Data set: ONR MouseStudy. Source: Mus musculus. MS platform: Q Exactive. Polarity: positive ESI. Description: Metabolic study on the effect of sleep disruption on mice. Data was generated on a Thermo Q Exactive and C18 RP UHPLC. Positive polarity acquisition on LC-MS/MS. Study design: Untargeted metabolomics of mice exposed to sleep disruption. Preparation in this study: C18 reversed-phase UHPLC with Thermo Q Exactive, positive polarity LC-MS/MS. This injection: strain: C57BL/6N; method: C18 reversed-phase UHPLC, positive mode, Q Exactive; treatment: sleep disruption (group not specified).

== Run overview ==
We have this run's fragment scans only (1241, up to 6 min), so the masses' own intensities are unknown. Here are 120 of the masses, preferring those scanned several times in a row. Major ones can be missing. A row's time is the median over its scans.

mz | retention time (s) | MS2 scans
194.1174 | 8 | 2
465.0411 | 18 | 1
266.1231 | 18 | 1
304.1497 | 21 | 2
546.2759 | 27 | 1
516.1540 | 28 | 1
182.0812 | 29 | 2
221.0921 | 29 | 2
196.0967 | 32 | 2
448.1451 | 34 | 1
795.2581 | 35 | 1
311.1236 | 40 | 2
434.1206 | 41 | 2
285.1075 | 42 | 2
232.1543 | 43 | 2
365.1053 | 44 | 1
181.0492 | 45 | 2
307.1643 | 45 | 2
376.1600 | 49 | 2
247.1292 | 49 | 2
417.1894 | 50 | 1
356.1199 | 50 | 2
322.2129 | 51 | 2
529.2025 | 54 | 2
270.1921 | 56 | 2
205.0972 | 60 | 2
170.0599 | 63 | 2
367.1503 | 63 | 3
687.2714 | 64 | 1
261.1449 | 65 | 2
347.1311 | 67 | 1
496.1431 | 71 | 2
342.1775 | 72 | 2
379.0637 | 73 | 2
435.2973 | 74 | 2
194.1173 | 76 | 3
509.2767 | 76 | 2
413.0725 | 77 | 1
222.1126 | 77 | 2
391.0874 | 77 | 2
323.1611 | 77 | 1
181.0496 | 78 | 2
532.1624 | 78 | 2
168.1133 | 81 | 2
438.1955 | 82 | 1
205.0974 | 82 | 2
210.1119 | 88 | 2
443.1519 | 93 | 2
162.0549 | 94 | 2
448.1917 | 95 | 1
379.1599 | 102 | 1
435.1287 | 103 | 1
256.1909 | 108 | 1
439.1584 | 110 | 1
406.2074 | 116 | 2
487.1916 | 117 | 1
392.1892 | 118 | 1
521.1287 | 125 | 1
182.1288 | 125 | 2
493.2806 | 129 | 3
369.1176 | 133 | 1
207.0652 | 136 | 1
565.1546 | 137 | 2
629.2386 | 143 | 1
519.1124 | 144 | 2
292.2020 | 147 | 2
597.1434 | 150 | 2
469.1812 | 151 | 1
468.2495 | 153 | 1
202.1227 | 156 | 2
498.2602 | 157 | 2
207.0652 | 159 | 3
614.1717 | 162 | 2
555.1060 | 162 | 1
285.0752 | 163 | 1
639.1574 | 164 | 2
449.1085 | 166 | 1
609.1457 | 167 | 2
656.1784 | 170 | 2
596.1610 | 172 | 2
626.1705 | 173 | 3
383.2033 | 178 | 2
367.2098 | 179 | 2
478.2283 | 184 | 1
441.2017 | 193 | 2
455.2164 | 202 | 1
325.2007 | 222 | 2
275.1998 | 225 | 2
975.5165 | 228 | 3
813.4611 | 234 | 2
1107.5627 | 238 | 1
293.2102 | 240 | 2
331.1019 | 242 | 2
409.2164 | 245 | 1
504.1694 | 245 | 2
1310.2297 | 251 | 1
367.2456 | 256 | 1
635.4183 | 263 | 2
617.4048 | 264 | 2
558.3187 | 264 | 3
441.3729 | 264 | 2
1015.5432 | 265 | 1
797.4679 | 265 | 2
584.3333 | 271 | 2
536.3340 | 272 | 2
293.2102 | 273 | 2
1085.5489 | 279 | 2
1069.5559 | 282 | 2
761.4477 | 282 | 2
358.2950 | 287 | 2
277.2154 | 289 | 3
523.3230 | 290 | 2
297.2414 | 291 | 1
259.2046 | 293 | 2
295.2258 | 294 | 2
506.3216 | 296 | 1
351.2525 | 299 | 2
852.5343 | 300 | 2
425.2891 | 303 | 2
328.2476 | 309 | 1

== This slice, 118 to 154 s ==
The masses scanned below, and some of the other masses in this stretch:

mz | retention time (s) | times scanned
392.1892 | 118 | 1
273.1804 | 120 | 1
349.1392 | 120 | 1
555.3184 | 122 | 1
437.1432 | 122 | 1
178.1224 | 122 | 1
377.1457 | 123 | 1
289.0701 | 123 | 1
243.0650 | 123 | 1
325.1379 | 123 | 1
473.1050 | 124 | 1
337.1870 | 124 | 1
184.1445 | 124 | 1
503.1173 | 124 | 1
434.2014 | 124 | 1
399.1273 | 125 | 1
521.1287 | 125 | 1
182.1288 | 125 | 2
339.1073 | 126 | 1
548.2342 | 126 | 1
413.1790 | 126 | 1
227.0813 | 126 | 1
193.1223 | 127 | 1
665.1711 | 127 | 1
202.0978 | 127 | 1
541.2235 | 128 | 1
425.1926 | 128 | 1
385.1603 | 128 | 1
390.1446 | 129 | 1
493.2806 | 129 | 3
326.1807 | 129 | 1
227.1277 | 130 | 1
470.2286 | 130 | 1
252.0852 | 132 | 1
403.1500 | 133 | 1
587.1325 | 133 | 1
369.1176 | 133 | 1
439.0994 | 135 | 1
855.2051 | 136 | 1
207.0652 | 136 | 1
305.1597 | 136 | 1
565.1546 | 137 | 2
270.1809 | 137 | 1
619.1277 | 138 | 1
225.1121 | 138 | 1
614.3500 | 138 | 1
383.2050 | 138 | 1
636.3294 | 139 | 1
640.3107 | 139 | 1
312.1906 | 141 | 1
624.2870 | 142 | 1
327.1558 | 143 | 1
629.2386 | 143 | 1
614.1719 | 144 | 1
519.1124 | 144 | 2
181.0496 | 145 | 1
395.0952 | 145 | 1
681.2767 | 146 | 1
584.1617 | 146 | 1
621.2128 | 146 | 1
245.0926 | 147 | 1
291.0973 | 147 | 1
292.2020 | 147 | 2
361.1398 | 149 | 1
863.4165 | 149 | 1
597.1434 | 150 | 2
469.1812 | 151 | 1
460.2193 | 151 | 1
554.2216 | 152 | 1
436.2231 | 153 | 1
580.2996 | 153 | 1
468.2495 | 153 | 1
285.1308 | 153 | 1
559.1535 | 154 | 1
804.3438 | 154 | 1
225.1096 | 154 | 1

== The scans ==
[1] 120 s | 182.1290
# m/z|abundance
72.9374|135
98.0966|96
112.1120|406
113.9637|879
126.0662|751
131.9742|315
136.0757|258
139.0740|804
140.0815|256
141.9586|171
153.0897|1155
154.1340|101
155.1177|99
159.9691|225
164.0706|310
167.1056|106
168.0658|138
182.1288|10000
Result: Likely formula C9H15N3O ([M+H]+, ion C9H16N3O+). A better scan would help confirm this.
Assigned peaks: 182.1288 C9H16N3O+ (precursor); 155.1177 C8H15N2O+ loss of HCN; 154.1340 C8H16N3+ loss of CO; 153.0897 C7H11N3O+•; 140.0815 C6H10N3O+ loss of C3H6; 139.0740 C6H9N3O+•; 136.0757 C8H10NO+ loss of CH6N2; 126.0662 C5H8N3O+ loss of C4H8; 112.1120 C7H14N+ loss of C2H2N2O; 98.0966 C6H12N+ loss of C3H4N2O

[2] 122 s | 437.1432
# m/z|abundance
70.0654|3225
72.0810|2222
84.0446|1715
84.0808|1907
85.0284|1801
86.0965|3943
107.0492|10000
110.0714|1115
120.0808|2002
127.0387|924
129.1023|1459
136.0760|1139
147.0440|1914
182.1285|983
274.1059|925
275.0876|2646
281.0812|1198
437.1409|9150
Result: Candidate ion formulas, none certain: C15H26N4O9P+, score 0.10. Low-mass fragments fit 136.0760 C8H10NO+, 120.0808 C8H10N+, 86.0965 C5H12N+, 85.0284 C4H5O2+, 84.0808 C5H10N+, 84.0446 C4H6NO+, 72.0810 C4H10N+, 70.0654 C4H8N+. Commonly read as 120.0808 (phenylalanine immonium), 86.0965 (leucine or isoleucine immonium), 84.0808 (lysine or pipecolate immonium), though other structures fit.

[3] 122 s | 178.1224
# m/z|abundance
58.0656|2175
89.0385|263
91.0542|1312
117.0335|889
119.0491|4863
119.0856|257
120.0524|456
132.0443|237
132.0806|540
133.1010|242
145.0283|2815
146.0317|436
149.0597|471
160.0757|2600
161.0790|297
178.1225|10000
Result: Likely formula C11H16NO ([M]+, ion C11H16NO+).
Ranked candidates for C11H16NO [M]+: (2-formylphenyl)methyl-trimethylazanium, C[N+](C)(C)Cc1ccccc1C=O 0.15; (3-formylphenyl)methyl-trimethylazanium, C[N+](C)(C)Cc1cccc(C=O)c1 0.05; trimethyl(phenacyl)azanium, C[N+](C)(C)CC(=O)c1ccccc1 0.03; none of these 0.77
Assigned peaks: 178.1225 C11H16NO+ (precursor); 133.1010 C10H13+ loss of CH3NO; 132.0806 C9H10N+ loss of C2H6O; 119.0856 C9H11+ loss of C2H5NO; 119.0491 C8H7O+ loss of C3H9N; 91.0542 C7H7+ loss of C4H9NO; 89.0385 C7H5+ loss of C4H11NO; 58.0656 C3H8N+

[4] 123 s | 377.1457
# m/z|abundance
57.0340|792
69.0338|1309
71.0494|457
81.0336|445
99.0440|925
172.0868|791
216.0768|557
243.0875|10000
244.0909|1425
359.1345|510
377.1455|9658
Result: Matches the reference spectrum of Riboflavin. Formula C17H20N4O6, ion [M+H]+, structure OC(Cn1c2nc(=O)[nH]c(=O)c-2nc2cc(C)c(C)cc21)C(O)C(O)CO.
Assigned peaks: 377.1455 C17H21N4O6+ (precursor); 359.1345 C17H19N4O5+ loss of H2O; 216.0768 C11H10N3O2+; 172.0868 C10H10N3+; 99.0440 C5H7O2+; 81.0336 C5H5O+; 71.0494 C4H7O+; 69.0338 C4H5O+; 57.0340 C3H5O+

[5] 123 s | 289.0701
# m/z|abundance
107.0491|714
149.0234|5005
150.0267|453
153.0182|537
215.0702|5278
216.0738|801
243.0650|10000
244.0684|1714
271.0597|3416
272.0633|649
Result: [M+H]+ of C15H12O6; best candidate, uncertain: Dihydrokaempferol, O=C1c2c(O)cc(O)cc2OC(c2ccc(O)cc2)C1O. Likely class: Flavonoids.
Ranked candidates for C15H12O6 [M+H]+: Dihydrokaempferol, O=C1c2c(O)cc(O)cc2OC(c2ccc(O)cc2)C1O 0.59; none of these 0.41
Assigned peaks: 271.0597 C15H11O5+ loss of H2O; 243.0650 C14H11O4+ loss of CH2O2; 215.0702 C13H11O3+ loss of C2H2O3; 153.0182 C7H5O4+; 149.0234 C8H5O3+; 107.0491 C7H7O+

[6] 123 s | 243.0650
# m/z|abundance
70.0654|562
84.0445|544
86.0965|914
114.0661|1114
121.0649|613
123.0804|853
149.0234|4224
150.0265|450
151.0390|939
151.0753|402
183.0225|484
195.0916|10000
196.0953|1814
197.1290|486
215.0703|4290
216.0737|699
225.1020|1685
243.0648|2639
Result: Composition C14H11O4+; not identified further.

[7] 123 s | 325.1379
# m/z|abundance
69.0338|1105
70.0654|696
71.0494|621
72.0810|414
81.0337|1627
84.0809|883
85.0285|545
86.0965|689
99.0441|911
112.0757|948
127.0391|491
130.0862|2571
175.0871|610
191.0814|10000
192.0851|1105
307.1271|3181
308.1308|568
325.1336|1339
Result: [M+H]+ of C15H20N2O6; best candidate, uncertain: Quinoxalinedione + 2Methyl +, Cc1cc2[nH]c(=O)c(=O)n(CC(O)C(O)C(O)CO)c2cc1C.
Ranked candidates for C15H20N2O6 [M+H]+: Quinoxalinedione + 2Methyl +, Cc1cc2[nH]c(=O)c(=O)n(CC(O)C(O)C(O)CO)c2cc1C 0.53; none of these 0.47
Assigned peaks: 307.1271 C15H19N2O5+ loss of H2O; 191.0814 C10H11N2O2+; 175.0871 C10H11N2O+; 130.0862 C6H12NO2+; 127.0391 C6H7O3+; 112.0757 C6H10NO+; 99.0441 C5H7O2+; 86.0965 C5H12N+; 85.0285 C4H5O2+; 84.0809 C5H10N+; 81.0337 C5H5O+; 72.0810 C4H10N+; 71.0494 C4H7O+; 70.0654 C4H8N+; 69.0338 C4H5O+

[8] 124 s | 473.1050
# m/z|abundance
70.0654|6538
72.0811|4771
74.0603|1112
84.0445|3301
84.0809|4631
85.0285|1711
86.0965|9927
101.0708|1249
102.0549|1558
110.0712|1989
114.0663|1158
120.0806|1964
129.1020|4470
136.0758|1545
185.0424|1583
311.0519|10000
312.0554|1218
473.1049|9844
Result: Neutral losses: C6H10O5 to 311.0519. Low-mass fragments fit 120.0806 C8H10N+, 102.0549 C4H8NO2+, 101.0708 C4H9N2O+, 86.0965 C5H12N+, 85.0285 C4H5O2+, 84.0809 C5H10N+, 84.0445 C4H6NO+, 74.0603 C3H8NO+, 72.0811 C4H10N+, 70.0654 C4H8N+. Commonly read as 120.0806 (phenylalanine immonium), 86.0965 (leucine or isoleucine immonium), 84.0809 (lysine or pipecolate immonium), though other structures fit.

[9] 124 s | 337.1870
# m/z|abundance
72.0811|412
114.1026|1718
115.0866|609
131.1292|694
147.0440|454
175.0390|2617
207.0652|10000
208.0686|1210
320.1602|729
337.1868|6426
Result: [M+H]+ of C16H24N4O4; probably Sinapoylagmatine, COc1cc(C=CC(=O)NCCCCN=C(N)N)cc(OC)c1O or a near isomer.
Ranked candidates for C16H24N4O4 [M+H]+: Sinapoylagmatine, COc1cc(C=CC(=O)NCCCCN=C(N)N)cc(OC)c1O 0.33; none of these 0.67
Assigned peaks: 337.1868 C16H25N4O4+ (precursor); 320.1602 C16H22N3O4+ loss of NH3; 207.0652 C11H11O4+; 175.0390 C10H7O3+; 147.0440 C9H7O2+; 131.1292 C5H15N4+; 115.0866 C5H11N2O+; 114.1026 C5H12N3+; 72.0811 C4H10N+

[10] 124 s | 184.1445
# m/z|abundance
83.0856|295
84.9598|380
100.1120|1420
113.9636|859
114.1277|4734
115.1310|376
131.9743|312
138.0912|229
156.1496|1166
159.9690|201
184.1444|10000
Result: Best ion formula, uncertain: C9H18N3O+.
Ranked candidates for C9H17N3O [M+H]+: CCCCCC1C(=O)N=C(N)N1C (in silico) 0.12; none of these 0.88
Assigned peaks: 184.1444 C9H18N3O+ (precursor); 156.1496 C8H18N3+ loss of CO; 138.0912 C8H12NO+ loss of CH6N2; 114.1277 C7H16N+ loss of C2H2N2O; 100.1120 C6H14N+ loss of C3H4N2O; 83.0856 C6H11+

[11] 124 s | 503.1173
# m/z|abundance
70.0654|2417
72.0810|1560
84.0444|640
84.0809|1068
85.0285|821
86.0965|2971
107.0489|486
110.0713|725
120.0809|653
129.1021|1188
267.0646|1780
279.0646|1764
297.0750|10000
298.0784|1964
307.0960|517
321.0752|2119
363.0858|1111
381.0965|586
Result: Candidate ion formulas, none certain: C16H27N2O14S+, score 0.14; C18H24N4O11P+, score 0.11. Low-mass fragments fit 120.0809 C8H10N+, 86.0965 C5H12N+, 85.0285 C4H5O2+, 84.0809 C5H10N+, 84.0444 C4H6NO+, 72.0810 C4H10N+, 70.0654 C4H8N+. Commonly read as 86.0965 (leucine or isoleucine immonium), 70.0654 (proline immonium), though other structures fit.

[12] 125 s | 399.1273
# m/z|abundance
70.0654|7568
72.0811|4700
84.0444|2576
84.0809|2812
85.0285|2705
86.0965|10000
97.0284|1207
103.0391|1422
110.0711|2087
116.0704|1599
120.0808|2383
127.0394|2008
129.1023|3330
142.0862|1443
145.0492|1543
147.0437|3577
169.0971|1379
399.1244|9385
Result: Elutes with scan 4, and together they fit one molecule, C17H20N4O6, as [M+H]+ there and [M+Na]+ here. Going by this scan only: Low-mass fragments fit 127.0394 C6H7O3+, 120.0808 C8H10N+, 116.0704 C5H10NO2+, 103.0391 C4H7O3+, 86.0965 C5H12N+, 85.0285 C4H5O2+, 84.0809 C5H10N+, 84.0444 C4H6NO+, 72.0811 C4H10N+, 70.0654 C4H8N+. Commonly read as 120.0808 (phenylalanine immonium), 86.0965 (leucine or isoleucine immonium), 84.0809 (lysine or pipecolate immonium), though other structures fit.

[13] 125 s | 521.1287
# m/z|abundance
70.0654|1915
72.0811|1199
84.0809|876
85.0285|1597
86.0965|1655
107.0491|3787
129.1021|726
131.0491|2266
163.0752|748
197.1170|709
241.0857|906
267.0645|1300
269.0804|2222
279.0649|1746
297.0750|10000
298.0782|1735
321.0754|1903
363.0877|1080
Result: Low-mass fragments fit 86.0965 C5H12N+, 85.0285 C4H5O2+, 84.0809 C5H10N+, 72.0811 C4H10N+, 70.0654 C4H8N+. Commonly read as 86.0965 (leucine or isoleucine immonium), 70.0654 (proline immonium), though other structures fit.

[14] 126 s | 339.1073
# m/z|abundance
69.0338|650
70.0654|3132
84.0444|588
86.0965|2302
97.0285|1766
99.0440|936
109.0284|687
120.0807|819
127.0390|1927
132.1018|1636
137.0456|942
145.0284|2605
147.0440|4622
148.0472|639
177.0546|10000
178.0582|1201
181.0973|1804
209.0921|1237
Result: Neutral losses: C6H10O5 to 177.0546. Low-mass fragments fit 120.0807 C8H10N+, 86.0965 C5H12N+, 84.0444 C4H6NO+, 70.0654 C4H8N+, 69.0338 C4H5O+. Commonly read as 86.0965 (leucine or isoleucine immonium), 70.0654 (proline immonium), though other structures fit.

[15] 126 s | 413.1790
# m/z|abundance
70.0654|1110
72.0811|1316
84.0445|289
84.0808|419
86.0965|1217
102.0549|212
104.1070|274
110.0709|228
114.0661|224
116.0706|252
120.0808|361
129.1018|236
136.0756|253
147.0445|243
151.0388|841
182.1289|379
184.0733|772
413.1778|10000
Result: Low-mass fragments fit 120.0808 C8H10N+, 116.0706 C5H10NO2+, 110.0709 C5H8N3+, 104.1070 C5H14NO+, 102.0549 C4H8NO2+, 86.0965 C5H12N+, 84.0808 C5H10N+, 84.0445 C4H6NO+, 72.0811 C4H10N+, 70.0654 C4H8N+. Commonly read as 120.0808 (phenylalanine immonium), 110.0709 (histidine immonium), 104.1070 (choline), though other structures fit.

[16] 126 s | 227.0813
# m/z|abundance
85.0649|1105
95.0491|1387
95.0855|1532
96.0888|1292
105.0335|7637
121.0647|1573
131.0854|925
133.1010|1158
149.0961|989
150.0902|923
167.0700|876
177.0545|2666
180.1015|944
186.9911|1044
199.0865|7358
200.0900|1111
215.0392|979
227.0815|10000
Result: Likely formula C13H10N2O2 ([M+H]+, ion C13H11N2O2+).

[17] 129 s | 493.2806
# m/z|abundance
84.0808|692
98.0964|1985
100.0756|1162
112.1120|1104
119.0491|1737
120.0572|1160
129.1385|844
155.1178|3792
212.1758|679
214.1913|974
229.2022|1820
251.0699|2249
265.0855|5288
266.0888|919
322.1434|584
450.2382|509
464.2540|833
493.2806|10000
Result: Tentatively O=C1C2c3cc(ccc3OC2c2ccc(O)cc2)C2CC(O)=NCCCN1CCCCNCCCN2 or a related isomer (C28H36N4O4, [M+H]+).
Ranked candidates for C28H36N4O4 [M+H]+: O=C1C2c3cc(ccc3OC2c2ccc(O)cc2)C2CC(O)=NCCCN1CCCCNCCCN2 0.35; O=C1CC2NCCCNCCCCN(CCCN1)C(=O)C=Cc1ccc(O)c(c1)Oc1ccc2cc1 0.12; O=C1CC2NCCCNCCCCN(CCCN1)C(=O)C1c3c(cccc32)OC1c1ccc(O)cc1 0.11; O=C1CC2NCCCCNCCCN(CCCN1)C(=O)C1c3cc2ccc3OC1c1ccc(O)cc1 0.06; none of these 0.36
Assigned peaks: 493.2806 C28H37N4O4+ (precursor); 464.2540 C27H34N3O4+ loss of CH3N; 450.2382 C26H32N3O4+ loss of C2H5N; 322.1434 C20H20NO3+; 265.0855 C17H13O3+; 251.0699 C16H11O3+; 229.2022 C11H25N4O+; 214.1913 C11H24N3O+; 212.1758 C11H22N3O+; 155.1178 C8H15N2O+; 129.1385 C7H17N2+; 120.0572 C8H8O+•; 119.0491 C8H7O+; 112.1120 C7H14N+; 100.0756 C5H10NO+; 98.0964 C6H12N+; 84.0808 C5H10N+

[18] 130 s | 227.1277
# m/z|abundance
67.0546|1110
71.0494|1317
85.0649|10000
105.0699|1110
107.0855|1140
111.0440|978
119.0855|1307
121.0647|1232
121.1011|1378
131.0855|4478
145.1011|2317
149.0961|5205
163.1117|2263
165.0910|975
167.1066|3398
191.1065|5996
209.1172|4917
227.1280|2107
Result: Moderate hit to 12-hydroxyjasmonic acid, O=C(O)CC1CCC(=O)C1CC=CCCO; C12H18O4 as [M+H]+. The formula is firmer than the structure.
Assigned peaks: 227.1280 C12H19O4+ (precursor); 209.1172 C12H17O3+ loss of H2O; 191.1065 C12H15O2+ loss of 2 H2O; 167.1066 C10H15O2+ loss of C2H4O2; 165.0910 C10H13O2+ loss of C2H6O2; 163.1117 C11H15O+ loss of CH2O2 + H2O; 149.0961 C10H13O+ loss of C2H6O3; 145.1011 C11H13+; 131.0855 C10H11+; 119.0855 C9H11+; 111.0440 C6H7O2+; 105.0699 C8H9+; 85.0649 C5H9O+; 71.0494 C4H7O+; 67.0546 C5H7+

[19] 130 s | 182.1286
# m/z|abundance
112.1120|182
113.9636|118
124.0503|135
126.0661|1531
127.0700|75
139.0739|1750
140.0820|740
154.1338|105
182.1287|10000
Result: Likely formula C9H15N3O ([M+H]+, ion C9H16N3O+).
Assigned peaks: 182.1287 C9H16N3O+ (precursor); 154.1338 C8H16N3+ loss of CO; 140.0820 C6H10N3O+ loss of C3H6; 139.0739 C6H9N3O+•; 126.0661 C5H8N3O+ loss of C4H8; 124.0503 C5H6N3O+ loss of C4H10; 112.1120 C7H14N+ loss of C2H2N2O

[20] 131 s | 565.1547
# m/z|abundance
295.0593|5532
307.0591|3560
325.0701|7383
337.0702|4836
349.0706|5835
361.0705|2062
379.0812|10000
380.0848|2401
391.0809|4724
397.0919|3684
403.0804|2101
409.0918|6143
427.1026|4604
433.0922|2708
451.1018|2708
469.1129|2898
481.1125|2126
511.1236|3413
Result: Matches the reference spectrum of Isoschaftoside. Formula C26H28O14, ion [M+H]+, structure O=c1cc(-c2ccc(O)cc2)oc2c(C3OC(CO)C(O)C(O)C3O)c(O)c(C3OCC(O)C(O)C3O)c(O)c12.
Assigned peaks: 511.1236 C26H23O11+ loss of 3 H2O; 481.1125 C25H21O10+; 469.1129 C24H21O10+; 451.1018 C24H19O9+; 433.0922 C24H17O8+; 427.1026 C22H19O9+; 403.0804 C23H15O7+; 397.0919 C21H17O8+; 337.0702 C19H13O6+; 325.0701 C18H13O6+; 307.0591 C18H11O5+; 295.0593 C17H11O5+

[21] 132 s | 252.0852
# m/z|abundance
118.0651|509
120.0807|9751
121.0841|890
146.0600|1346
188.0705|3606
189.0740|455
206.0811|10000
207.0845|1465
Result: Likely n-carboxyacetyl-d-phenylalanine, O=C(O)CC(=O)NC(Cc1ccccc1)C(=O)O (C12H13NO5, [M+H]+).
Ranked candidates for C12H13NO5 [M+H]+: n-carboxyacetyl-d-phenylalanine, O=C(O)CC(=O)NC(Cc1ccccc1)C(=O)O 0.75; none of these 0.25
Assigned peaks: 206.0811 C11H12NO3+ loss of CH2O2; 188.0705 C11H10NO2+ loss of CH2O2 + H2O; 146.0600 C9H8NO+; 120.0807 C8H10N+ phenylalanine immonium; 118.0651 C8H8N+

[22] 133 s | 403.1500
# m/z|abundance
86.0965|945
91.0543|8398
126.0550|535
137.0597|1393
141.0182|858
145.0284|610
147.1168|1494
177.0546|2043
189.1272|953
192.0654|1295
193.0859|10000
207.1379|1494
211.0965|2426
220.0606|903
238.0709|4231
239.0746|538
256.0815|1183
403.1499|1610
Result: Candidate ion formulas, none certain: C20H23N2O7+, score 0.44. Low-mass fragments fit 147.1168 C11H15+, 91.0543 C7H7+, 86.0965 C5H12N+. Commonly read as 91.0543 (benzyl or tropylium), though other structures fit.

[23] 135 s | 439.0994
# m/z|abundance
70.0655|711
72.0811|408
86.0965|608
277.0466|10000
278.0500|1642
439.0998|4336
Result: Likely formula C21H20O9 ([M+Na]+, ion C21H20NaO9+).
Ranked candidates for C21H20O9 [M+Na]+: Cc1cc(O)c2c(c1)C(=O)c1cccc(OC3OC(CO)C(O)C(O)C3O)c1C2=O 0.17; Chrysophanein, Cc1cc(OC2OC(CO)C(O)C(O)C2O)c2c(c1)C(=O)c1cccc(O)c1C2=O 0.09; Toringin, O=c1cc(-c2ccccc2)oc2cc(O)cc(OC3OC(CO)C(O)C(O)C3O)c12 0.04; none of these 0.70
Assigned peaks: 439.0998 C21H20NaO9+ (precursor); 277.0466 C15H10NaO4+

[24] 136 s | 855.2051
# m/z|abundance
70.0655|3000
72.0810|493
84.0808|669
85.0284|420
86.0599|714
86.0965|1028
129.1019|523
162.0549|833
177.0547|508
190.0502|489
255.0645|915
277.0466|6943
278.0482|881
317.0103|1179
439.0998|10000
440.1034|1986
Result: Comes out with scan 23, and together they fit one molecule, C21H20O9, as [M+Na]+ there and [2M+Na]+ here. From this scan alone: Low-mass fragments fit 86.0965 C5H12N+, 86.0599 C4H8NO+, 84.0808 C5H10N+, 70.0655 C4H8N+. Commonly read as 70.0655 (proline immonium), though other structures fit.

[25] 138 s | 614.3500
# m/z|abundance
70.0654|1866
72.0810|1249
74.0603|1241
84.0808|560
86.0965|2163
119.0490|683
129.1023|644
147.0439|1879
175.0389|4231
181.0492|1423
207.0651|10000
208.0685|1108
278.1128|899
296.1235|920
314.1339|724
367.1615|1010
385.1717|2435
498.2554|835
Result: Low-mass fragments fit 86.0965 C5H12N+, 84.0808 C5H10N+, 74.0603 C3H8NO+, 72.0810 C4H10N+, 70.0654 C4H8N+. Commonly read as 86.0965 (leucine or isoleucine immonium), 70.0654 (proline immonium), though other structures fit.

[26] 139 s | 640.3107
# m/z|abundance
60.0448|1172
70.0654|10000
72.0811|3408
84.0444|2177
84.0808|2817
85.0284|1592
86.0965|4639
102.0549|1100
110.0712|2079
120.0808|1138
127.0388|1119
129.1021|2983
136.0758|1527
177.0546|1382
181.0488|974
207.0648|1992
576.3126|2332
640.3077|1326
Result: Low-mass fragments fit 120.0808 C8H10N+, 102.0549 C4H8NO2+, 86.0965 C5H12N+, 85.0284 C4H5O2+, 84.0808 C5H10N+, 84.0444 C4H6NO+, 72.0811 C4H10N+, 70.0654 C4H8N+, 60.0448 C2H6NO+. Commonly read as 86.0965 (leucine or isoleucine immonium), 84.0808 (lysine or pipecolate immonium), 84.0444 (glutamate or glutamine fragment), though other structures fit.

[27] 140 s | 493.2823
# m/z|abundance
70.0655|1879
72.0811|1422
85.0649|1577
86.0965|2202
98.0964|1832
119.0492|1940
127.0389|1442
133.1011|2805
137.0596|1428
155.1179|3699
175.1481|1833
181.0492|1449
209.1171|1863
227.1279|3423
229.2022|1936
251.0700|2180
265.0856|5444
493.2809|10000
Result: Likely formula C28H36N4O4 ([M+H]+, ion C28H37N4O4+). A better scan would help confirm this.
Ranked candidates for C28H36N4O4 [M+H]+: O=C1C2c3cc(ccc3OC2c2ccc(O)cc2)C2CC(O)=NCCCN1CCCCNCCCN2 0.30; O=C1CC2NCCCCNCCCN(CCCN1)C(=O)C1c3cc2ccc3OC1c1ccc(O)cc1 0.07; O=C1CC2NCCCNCCCCN(CCCN1)C(=O)C=Cc1ccc(O)c(c1)Oc1ccc2cc1 0.06; O=C1CC2NCCCNCCCCN(CCCN1)C(=O)C1c3c(cccc32)OC1c1ccc(O)cc1 0.05; none of these 0.52
Assigned peaks: 493.2809 C28H37N4O4+ (precursor); 265.0856 C17H13O3+; 251.0700 C16H11O3+; 229.2022 C11H25N4O+; 209.1171 C12H17O3+; 181.0492 C9H9O4+; 175.1481 C13H19+; 155.1179 C8H15N2O+; 137.0596 C8H9O2+; 133.1011 C10H13+; 127.0389 C6H7O3+; 119.0492 C8H7O+; 98.0964 C6H12N+; 86.0965 C5H12N+; 85.0649 C5H9O+; 72.0811 C4H10N+; 70.0655 C4H8N+

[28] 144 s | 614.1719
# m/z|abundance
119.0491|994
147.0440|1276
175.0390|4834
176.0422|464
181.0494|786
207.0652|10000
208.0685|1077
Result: Composition C26H32NO16+; not identified further.
Assigned peaks: 207.0652 C11H11O4+; 181.0494 C9H9O4+; 175.0390 C10H7O3+; 147.0440 C9H7O2+; 119.0491 C8H7O+

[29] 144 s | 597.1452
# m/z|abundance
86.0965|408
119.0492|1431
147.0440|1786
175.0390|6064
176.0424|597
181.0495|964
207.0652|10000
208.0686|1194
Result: Best ion formula, uncertain: C26H29O16+.
Assigned peaks: 207.0652 C11H11O4+; 181.0495 C9H9O4+; 175.0390 C10H7O3+; 147.0440 C9H7O2+; 119.0492 C8H7O+

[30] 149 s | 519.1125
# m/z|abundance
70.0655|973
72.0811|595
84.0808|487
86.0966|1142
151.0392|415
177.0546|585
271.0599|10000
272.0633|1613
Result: Low-mass fragments fit 86.0966 C5H12N+, 72.0811 C4H10N+, 70.0655 C4H8N+.

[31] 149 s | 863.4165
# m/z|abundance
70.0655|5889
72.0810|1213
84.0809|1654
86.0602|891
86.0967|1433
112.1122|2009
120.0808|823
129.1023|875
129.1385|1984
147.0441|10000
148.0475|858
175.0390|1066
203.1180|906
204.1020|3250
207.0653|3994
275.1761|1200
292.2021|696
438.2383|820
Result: Low-mass fragments fit 129.1385 C7H17N2+, 120.0808 C8H10N+, 112.1122 C7H14N+, 86.0967 C5H12N+, 86.0602 C4H8NO+, 84.0809 C5H10N+, 72.0810 C4H10N+, 70.0655 C4H8N+. Commonly read as 84.0809 (lysine or pipecolate immonium), 70.0655 (proline immonium), though other structures fit.

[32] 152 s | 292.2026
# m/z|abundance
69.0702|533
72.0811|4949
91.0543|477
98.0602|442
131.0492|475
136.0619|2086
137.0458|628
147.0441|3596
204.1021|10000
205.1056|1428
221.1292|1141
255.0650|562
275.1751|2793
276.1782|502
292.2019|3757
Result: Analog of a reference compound (NCCCCNCCCNC(=O)C=Cc1ccccc1); mass difference +15.9949, +O. So [M+H]+ of C16H25N3O2. Most simply an extra oxygen (hydroxylated or oxidized form), position undetermined. The formula is firmer than the structure.
Assigned peaks: 292.2019 C16H26N3O2+ (precursor); 275.1751 C16H23N2O2+ loss of NH3; 221.1292 C12H17N2O2+ loss of C4H9N; 204.1021 C12H14NO2+ loss of C4H12N2; 147.0441 C9H7O2+; 131.0492 C9H7O+; 72.0811 C4H10N+

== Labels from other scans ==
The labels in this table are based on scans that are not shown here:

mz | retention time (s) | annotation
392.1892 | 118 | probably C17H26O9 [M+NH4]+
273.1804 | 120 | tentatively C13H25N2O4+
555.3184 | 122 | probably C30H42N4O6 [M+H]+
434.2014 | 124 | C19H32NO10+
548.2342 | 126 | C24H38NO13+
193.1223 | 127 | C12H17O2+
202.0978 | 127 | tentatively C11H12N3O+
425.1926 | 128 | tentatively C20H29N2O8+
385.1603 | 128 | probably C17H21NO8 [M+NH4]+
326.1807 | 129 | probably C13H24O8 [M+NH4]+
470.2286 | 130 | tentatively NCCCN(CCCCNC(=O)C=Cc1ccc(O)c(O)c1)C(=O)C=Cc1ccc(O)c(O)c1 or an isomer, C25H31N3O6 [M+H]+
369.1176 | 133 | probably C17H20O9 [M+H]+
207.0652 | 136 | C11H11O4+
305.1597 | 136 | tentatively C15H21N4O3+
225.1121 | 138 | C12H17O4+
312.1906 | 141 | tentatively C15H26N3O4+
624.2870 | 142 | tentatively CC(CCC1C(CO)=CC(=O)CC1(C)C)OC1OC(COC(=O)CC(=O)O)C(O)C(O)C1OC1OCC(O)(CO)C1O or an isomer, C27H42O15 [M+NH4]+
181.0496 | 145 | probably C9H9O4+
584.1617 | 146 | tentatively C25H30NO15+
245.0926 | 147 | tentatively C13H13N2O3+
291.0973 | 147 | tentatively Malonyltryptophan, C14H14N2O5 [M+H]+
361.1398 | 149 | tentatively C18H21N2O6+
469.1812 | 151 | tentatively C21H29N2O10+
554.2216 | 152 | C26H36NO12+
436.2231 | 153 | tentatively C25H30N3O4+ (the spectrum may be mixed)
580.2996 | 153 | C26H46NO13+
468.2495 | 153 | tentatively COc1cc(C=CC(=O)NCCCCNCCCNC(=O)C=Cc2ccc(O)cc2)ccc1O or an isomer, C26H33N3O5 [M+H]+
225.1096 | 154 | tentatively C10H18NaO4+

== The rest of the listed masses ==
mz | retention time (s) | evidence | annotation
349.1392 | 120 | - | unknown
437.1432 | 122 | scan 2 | unknown
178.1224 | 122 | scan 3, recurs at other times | probably C11H16NO [M]+ (perhaps background, or a peak's tail)
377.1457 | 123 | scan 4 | putatively Riboflavin, C17H20N4O6 [M+H]+
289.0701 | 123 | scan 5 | tentatively Dihydrokaempferol, C15H12O6 [M+H]+
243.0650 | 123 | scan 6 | probably C14H11O4+
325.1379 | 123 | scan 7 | tentatively Quinoxalinedione + 2Methyl +, C15H20N2O6 [M+H]+
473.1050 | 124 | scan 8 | unknown
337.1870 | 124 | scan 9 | likely Sinapoylagmatine or an isomer, C16H24N4O4 [M+H]+
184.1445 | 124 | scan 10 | tentatively C9H18N3O+
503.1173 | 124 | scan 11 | unknown
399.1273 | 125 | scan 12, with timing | probably [M+Na]+ of the molecule that gives 377.1457 (putatively Riboflavin)
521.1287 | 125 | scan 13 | unknown
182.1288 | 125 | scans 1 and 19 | probably C9H15N3O [M+H]+
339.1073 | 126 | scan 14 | unknown
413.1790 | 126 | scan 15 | unknown
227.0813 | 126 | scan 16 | probably C13H10N2O2 [M+H]+
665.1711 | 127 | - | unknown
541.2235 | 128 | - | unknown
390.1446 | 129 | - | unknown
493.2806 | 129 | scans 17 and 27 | tentatively O=C1C2c3cc(ccc3OC2c2ccc(O)cc2)C2CC(O)=NCCCN1CCCCNCCCN2 or an isomer, C28H36N4O4 [M+H]+
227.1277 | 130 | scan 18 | tentatively 12-hydroxyjasmonic acid or an isomer, C12H18O4 [M+H]+
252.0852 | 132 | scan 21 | likely n-carboxyacetyl-d-phenylalanine, C12H13NO5 [M+H]+
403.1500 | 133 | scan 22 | unknown
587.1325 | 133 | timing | probably [M+Na]+ of the molecule that gives 565.1546 (putatively Isoschaftoside)
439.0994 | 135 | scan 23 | probably C21H20O9 [M+Na]+
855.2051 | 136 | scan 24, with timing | probably [2M+Na]+ of the molecule that gives 439.0994 (C21H20O9)
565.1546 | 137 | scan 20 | putatively Isoschaftoside, C26H28O14 [M+H]+
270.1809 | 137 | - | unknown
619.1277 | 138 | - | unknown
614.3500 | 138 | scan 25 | unknown
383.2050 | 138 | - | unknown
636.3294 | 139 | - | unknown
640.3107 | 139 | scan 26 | unknown
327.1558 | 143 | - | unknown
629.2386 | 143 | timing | probably [M+Na]+ of the molecule that gives 624.2870 (C27H42O15)
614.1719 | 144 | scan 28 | C26H32NO16+
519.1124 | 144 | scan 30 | unknown
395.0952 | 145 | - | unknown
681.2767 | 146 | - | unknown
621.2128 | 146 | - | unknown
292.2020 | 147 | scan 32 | probably C16H25N3O2 [M+H]+
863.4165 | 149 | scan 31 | unknown
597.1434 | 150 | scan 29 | tentatively C26H29O16+
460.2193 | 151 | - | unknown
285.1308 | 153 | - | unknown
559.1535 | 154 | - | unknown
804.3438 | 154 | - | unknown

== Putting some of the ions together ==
- At 123 s, 2 masses probably come from one molecule, putatively Riboflavin (C17H20N4O6): 377.1457 [M+H]+ and 399.1273 [M+Na]+.
- At 135 s, 2 masses probably come from one molecule, C21H20O9: 439.0994 [M+Na]+ and 855.2051 [2M+Na]+.
- At 137 s, 2 masses probably come from one molecule, putatively Isoschaftoside (C26H28O14): 565.1546 [M+H]+ and 587.1325 [M+Na]+.
- At 142 s, 2 masses probably come from one molecule, tentatively CC(CCC1C(CO)=CC(=O)CC1(C)C)OC1OC(COC(=O)CC(=O)O)C(O)C(O)C1OC1OCC(O)(CO)C1O or an isomer (C27H42O15): 624.2870 [M+NH4]+ and 629.2386 [M+Na]+.